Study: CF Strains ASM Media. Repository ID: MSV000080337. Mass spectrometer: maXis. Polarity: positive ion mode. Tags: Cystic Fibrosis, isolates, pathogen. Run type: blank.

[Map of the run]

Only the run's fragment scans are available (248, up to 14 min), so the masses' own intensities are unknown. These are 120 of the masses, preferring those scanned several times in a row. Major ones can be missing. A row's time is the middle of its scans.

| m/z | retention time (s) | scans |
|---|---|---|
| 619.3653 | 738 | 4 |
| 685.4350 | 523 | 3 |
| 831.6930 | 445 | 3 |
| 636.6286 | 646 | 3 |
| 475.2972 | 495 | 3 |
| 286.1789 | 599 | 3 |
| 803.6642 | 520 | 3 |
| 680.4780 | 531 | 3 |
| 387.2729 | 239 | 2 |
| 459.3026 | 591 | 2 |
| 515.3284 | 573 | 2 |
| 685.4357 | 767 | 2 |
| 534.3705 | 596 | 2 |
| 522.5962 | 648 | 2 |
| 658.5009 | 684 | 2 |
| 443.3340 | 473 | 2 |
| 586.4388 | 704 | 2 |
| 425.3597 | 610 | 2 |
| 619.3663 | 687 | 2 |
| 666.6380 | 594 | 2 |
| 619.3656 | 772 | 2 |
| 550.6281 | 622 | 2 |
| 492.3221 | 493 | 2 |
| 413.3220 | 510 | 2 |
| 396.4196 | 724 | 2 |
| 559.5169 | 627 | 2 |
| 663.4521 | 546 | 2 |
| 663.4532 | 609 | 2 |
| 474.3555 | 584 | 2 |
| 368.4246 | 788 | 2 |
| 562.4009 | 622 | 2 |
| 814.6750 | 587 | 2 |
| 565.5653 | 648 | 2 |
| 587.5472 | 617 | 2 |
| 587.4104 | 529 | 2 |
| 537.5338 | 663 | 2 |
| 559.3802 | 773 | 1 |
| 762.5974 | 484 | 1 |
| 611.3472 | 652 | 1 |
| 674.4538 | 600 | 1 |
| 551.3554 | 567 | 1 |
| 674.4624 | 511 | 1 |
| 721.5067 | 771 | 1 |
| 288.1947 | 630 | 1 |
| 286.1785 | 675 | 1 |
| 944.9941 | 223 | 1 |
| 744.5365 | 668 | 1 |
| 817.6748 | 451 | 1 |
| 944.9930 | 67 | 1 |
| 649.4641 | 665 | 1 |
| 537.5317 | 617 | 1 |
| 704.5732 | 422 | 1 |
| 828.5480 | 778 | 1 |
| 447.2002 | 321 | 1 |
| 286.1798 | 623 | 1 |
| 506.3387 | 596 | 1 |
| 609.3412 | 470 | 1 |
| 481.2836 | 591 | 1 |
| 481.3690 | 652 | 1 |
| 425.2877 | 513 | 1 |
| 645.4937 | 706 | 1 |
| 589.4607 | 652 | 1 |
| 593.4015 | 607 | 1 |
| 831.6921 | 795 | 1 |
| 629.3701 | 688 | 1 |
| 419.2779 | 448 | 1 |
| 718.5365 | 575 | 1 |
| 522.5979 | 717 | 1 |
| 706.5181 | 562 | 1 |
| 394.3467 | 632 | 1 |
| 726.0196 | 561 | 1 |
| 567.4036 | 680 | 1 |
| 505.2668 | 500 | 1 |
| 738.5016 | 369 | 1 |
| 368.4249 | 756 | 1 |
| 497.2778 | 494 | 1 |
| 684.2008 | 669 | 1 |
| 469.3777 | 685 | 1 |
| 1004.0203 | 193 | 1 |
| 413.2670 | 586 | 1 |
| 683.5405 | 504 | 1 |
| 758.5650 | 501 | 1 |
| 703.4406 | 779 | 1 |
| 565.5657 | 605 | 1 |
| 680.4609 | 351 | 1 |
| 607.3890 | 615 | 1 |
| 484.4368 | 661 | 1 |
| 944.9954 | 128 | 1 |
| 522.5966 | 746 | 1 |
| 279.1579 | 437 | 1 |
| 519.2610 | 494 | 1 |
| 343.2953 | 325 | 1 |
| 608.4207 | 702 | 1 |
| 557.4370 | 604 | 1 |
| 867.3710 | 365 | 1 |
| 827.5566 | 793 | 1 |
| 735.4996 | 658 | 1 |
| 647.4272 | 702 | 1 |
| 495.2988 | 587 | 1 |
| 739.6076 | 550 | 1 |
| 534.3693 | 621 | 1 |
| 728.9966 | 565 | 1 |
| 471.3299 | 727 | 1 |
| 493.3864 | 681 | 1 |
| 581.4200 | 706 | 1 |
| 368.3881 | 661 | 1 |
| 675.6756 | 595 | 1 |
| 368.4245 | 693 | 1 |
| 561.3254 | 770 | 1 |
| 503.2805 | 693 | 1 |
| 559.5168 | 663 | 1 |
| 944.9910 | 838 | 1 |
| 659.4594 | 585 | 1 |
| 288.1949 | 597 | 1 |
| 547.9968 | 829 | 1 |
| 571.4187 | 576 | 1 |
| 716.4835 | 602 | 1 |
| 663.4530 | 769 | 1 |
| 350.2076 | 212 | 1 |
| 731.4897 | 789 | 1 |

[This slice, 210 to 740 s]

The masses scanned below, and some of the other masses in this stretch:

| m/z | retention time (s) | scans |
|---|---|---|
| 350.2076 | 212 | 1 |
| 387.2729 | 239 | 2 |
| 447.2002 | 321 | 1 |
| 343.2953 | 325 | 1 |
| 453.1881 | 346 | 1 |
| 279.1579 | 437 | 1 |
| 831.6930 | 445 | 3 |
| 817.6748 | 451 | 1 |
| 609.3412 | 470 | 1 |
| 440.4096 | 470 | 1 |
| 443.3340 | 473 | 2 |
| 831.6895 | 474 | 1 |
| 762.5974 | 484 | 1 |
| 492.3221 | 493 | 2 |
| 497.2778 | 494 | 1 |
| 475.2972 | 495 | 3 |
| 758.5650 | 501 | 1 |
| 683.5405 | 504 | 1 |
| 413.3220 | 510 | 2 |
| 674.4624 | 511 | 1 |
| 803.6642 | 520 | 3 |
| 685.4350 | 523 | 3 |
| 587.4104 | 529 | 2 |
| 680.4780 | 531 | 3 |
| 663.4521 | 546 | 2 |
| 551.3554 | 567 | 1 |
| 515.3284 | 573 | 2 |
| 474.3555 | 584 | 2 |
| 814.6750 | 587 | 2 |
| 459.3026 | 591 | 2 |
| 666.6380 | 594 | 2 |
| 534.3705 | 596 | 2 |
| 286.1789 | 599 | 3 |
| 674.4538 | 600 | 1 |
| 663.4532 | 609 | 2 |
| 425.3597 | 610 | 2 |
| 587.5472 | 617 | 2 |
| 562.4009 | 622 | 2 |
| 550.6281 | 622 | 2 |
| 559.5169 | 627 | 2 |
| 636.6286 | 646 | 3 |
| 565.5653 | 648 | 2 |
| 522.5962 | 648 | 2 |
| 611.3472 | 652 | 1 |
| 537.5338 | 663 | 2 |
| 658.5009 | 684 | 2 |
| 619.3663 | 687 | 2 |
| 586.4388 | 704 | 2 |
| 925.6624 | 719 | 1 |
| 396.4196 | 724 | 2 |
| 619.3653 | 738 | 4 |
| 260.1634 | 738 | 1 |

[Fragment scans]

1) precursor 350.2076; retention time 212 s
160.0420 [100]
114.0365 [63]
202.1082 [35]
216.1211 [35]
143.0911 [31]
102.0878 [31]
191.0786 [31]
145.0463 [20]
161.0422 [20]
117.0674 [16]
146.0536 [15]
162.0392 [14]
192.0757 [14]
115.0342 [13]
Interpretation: Formula: undetermined. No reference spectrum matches.

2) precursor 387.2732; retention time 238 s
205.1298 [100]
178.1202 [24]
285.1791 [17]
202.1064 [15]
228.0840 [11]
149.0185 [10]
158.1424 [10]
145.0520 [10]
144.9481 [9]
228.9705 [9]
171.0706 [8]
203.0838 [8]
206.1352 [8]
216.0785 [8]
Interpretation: The ion is C20H36N4NaO2+. This scan alone may not settle the call.
Peak assignments:
- 178.1202: C9H17NNaO+
- 205.1298: C10H18N2NaO+

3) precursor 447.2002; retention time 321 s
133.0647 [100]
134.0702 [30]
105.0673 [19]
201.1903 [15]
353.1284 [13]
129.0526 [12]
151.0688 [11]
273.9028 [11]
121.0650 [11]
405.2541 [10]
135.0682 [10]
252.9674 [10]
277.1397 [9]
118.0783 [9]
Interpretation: Tentative composition C24H31O8+.
Peak assignments:
- 121.0650: C8H9O+
- 133.0647: C9H9O+

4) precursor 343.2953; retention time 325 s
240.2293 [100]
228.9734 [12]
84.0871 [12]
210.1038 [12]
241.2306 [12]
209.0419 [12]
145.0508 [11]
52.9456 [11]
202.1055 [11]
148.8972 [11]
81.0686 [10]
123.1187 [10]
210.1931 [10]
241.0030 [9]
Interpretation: The ion is C19H39N2O3+. Some main peaks are unassigned, so the spectrum may be mixed.

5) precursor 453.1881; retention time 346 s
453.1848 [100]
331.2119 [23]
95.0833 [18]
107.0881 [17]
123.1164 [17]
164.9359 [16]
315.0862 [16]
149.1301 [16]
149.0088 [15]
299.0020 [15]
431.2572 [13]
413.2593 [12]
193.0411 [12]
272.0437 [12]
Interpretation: Tentative composition C24H30NaO7+. Another ion of the same compound would help confirm this.

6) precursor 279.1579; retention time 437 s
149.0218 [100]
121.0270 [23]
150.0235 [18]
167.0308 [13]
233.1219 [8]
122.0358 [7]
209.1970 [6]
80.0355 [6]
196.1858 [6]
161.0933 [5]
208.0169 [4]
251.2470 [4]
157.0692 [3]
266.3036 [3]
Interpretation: The ion is C16H23O4+. This scan alone may not settle the call. Some main peaks are unassigned, so the spectrum may be mixed.

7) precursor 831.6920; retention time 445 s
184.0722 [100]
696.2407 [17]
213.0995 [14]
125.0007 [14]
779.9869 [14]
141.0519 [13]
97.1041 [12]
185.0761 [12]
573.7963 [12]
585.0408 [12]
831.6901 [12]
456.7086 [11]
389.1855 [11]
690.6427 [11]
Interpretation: Ion C47H96N2O7P+, likely [M+H]+ of C47H95N2O7P; structure open. This scan alone may not settle the call.
Peak assignments:
- 125.0007: C2H6O4P+
- 184.0722: C5H15NO4P+
- 213.0995: C6H18N2O4P+
- 690.6427: C44H84NO4+
- 831.6901: precursor

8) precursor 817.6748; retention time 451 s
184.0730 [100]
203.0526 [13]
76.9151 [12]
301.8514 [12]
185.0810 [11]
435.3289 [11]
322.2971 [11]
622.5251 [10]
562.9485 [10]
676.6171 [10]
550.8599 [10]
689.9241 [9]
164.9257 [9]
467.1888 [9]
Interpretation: Likely the lipid PC O-38:2 (C46H90NO7P, [M+NH4]+). This scan alone may not settle the call.
Peak assignments:
- 184.0730: C5H15NO4P+
- 185.0810: C9H13O4+

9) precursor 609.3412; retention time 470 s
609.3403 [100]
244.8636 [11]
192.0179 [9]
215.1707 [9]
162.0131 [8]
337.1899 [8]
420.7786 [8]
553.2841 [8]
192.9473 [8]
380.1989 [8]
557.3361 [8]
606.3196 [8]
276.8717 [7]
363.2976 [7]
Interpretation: Tentative composition C34H50NaO8+. Another ion of the same compound would help confirm this.

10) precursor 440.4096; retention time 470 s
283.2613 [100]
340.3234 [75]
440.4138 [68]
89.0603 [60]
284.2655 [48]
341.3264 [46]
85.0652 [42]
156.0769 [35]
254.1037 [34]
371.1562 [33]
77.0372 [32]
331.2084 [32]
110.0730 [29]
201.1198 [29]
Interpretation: Tentative composition C27H54NO3+. This scan alone may not settle the call. Some main peaks are unassigned, so the spectrum may be mixed.

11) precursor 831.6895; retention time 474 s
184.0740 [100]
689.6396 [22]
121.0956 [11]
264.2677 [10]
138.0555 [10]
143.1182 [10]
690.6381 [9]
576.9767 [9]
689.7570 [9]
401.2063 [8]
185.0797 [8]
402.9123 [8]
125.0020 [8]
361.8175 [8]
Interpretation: Tentative composition C47H96N2O7P+.
Peak assignments:
- 138.0555: C7H8NO2+
- 143.1182: C7H15N2O+
- 184.0740: C5H15NO4P+
- 264.2677: C18H34N+
- 690.6381: C44H84NO4+

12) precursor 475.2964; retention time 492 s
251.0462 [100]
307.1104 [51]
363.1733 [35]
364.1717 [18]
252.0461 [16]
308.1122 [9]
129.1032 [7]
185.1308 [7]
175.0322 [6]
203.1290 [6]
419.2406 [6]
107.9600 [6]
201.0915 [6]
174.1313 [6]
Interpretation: Tentative composition C28H44O4P+.
Ranked candidates for C28H43O4P [M+H]+:
- CC(C)(C)CC(C)(C)c1ccc(OP(=O)(O)Oc2ccc(C(C)(C)CC(C)(C)C)cc2)cc1 (0.20)
- bis(4-tert-butylphenyl) 2-ethylhexyl phosphate, CCCCC(CC)COP(=O)(Oc1ccc(C(C)(C)C)cc1)Oc1ccc(C(C)(C)C)cc1 (0.14)
- bis(2,4-ditert-butylphenyl) hydrogen phosphate, CC(C)(C)c1ccc(OP(=O)(O)Oc2ccc(C(C)(C)C)cc2C(C)(C)C)c(C(C)(C)C)c1 (0.03)
- something else (0.63)
Peak assignments:
- 251.0462: C12H12O4P+
- 307.1104: C16H20O4P+
- 363.1733: C20H28O4P+

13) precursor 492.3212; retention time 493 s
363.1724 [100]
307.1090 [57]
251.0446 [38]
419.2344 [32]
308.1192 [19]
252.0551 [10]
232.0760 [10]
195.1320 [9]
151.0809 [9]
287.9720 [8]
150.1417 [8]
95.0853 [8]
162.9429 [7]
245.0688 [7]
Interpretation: Tentative composition C30H42N3O3+.
Peak assignments:
- 95.0853: C7H11+
- 232.0760: C16H10NO+
- 307.1090: C18H15N2O3+
- 363.1724: C22H23N2O3+
- 419.2344: C26H31N2O3+ loss of C4H11N

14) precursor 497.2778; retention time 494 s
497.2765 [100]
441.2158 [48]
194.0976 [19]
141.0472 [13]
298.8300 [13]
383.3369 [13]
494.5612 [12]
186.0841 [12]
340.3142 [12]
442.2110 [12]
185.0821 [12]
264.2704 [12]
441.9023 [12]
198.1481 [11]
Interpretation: Tentative composition C28H43NaO4P+. Another ion of the same compound would help confirm this.

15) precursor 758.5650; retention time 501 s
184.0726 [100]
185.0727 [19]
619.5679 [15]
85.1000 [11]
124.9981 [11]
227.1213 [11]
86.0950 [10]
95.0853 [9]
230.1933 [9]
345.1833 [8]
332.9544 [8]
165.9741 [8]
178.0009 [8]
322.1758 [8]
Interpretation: A weak lead: PC 34:2, C42H80NO8P, [M+H]+.
Peak assignments:
- 85.1000: C6H13+
- 95.0853: C7H11+
- 184.0726: C5H15NO4P+
- 322.1758: C14H29NO5P+
- 619.5679: C40H75O4+

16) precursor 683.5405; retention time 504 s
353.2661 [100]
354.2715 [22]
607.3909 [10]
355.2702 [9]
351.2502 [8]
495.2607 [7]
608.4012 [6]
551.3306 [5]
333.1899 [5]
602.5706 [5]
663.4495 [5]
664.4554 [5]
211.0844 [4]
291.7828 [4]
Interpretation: Tentative composition C38H76NaO8+. This scan alone may not settle the call.

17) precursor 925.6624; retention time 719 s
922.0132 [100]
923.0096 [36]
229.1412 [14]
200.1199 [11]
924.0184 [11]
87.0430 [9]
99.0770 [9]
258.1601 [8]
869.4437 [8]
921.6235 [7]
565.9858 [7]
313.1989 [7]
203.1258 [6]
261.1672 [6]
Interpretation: Small ions: 87.0430 C4H7O2+. Formula: undetermined. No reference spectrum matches.

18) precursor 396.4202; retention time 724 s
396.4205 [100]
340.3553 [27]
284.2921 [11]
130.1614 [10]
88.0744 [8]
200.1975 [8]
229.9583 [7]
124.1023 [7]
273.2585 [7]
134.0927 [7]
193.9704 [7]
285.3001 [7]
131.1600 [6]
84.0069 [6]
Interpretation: Tentative composition C26H54NO+.

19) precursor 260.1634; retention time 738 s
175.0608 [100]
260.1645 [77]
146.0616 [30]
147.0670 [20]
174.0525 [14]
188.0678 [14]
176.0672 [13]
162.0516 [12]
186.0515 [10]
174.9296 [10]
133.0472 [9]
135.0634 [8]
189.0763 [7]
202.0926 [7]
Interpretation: The ion is C16H22NO2+. Some main peaks are unassigned, so the spectrum may be mixed.

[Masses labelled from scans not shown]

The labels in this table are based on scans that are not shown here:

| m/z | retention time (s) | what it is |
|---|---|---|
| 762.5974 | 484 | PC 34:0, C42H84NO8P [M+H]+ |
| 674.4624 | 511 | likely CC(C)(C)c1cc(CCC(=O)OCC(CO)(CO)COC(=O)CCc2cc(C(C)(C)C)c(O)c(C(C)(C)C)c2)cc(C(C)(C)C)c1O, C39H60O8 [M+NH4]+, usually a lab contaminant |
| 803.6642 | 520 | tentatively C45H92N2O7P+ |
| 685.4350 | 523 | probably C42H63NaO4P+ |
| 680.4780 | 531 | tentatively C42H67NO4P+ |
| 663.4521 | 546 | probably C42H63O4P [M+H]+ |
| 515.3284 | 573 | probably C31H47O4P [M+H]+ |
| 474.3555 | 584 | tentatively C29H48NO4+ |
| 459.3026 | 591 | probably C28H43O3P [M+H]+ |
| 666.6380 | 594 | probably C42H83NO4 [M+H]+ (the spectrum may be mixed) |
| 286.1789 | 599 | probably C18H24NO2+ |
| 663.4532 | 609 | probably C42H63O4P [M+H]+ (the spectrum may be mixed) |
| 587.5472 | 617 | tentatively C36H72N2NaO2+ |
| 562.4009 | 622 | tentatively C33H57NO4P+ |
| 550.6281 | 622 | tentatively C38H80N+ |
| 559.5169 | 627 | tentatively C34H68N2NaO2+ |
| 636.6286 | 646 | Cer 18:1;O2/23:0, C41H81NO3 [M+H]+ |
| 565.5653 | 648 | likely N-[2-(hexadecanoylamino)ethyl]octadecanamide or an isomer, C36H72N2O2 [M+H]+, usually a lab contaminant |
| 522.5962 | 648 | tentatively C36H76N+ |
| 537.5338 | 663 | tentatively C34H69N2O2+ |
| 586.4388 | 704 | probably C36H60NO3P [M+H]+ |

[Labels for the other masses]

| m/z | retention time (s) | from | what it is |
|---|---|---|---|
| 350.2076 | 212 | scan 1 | unlabelled |
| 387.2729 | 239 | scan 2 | probably C20H36N4NaO2+ |
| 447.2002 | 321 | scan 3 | tentatively C24H31O8+ |
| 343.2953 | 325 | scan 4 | probably C19H39N2O3+ (the spectrum may be mixed) |
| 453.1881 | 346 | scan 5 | tentatively C24H30NaO7+ |
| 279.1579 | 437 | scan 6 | probably C16H23O4+ (the spectrum may be mixed) |
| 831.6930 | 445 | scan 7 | probably C47H95N2O7P [M+H]+ |
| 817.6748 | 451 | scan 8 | likely PC O-38:2, C46H90NO7P [M+NH4]+ |
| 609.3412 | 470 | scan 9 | tentatively C34H50NaO8+ |
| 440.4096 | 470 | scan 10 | tentatively C27H54NO3+ (the spectrum may be mixed) |
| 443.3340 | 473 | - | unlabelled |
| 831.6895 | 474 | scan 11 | tentatively C47H96N2O7P+ |
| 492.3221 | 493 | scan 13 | tentatively C30H42N3O3+ |
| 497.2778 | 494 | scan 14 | tentatively C28H43NaO4P+ |
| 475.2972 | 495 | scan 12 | tentatively C28H44O4P+ |
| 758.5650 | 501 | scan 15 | tentatively PC 34:2, C42H80NO8P [M+H]+ |
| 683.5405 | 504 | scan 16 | tentatively C38H76NaO8+ |
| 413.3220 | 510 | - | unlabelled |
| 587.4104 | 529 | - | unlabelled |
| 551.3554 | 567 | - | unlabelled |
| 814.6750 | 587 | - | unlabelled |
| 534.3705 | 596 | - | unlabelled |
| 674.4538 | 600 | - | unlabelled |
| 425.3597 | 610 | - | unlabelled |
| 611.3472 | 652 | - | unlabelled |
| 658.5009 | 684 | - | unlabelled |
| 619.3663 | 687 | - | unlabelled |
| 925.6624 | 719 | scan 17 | unlabelled |
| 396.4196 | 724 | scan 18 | tentatively C26H54NO+ |
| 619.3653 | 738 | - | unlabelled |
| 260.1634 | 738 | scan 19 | probably C16H22NO2+ (the spectrum may be mixed) |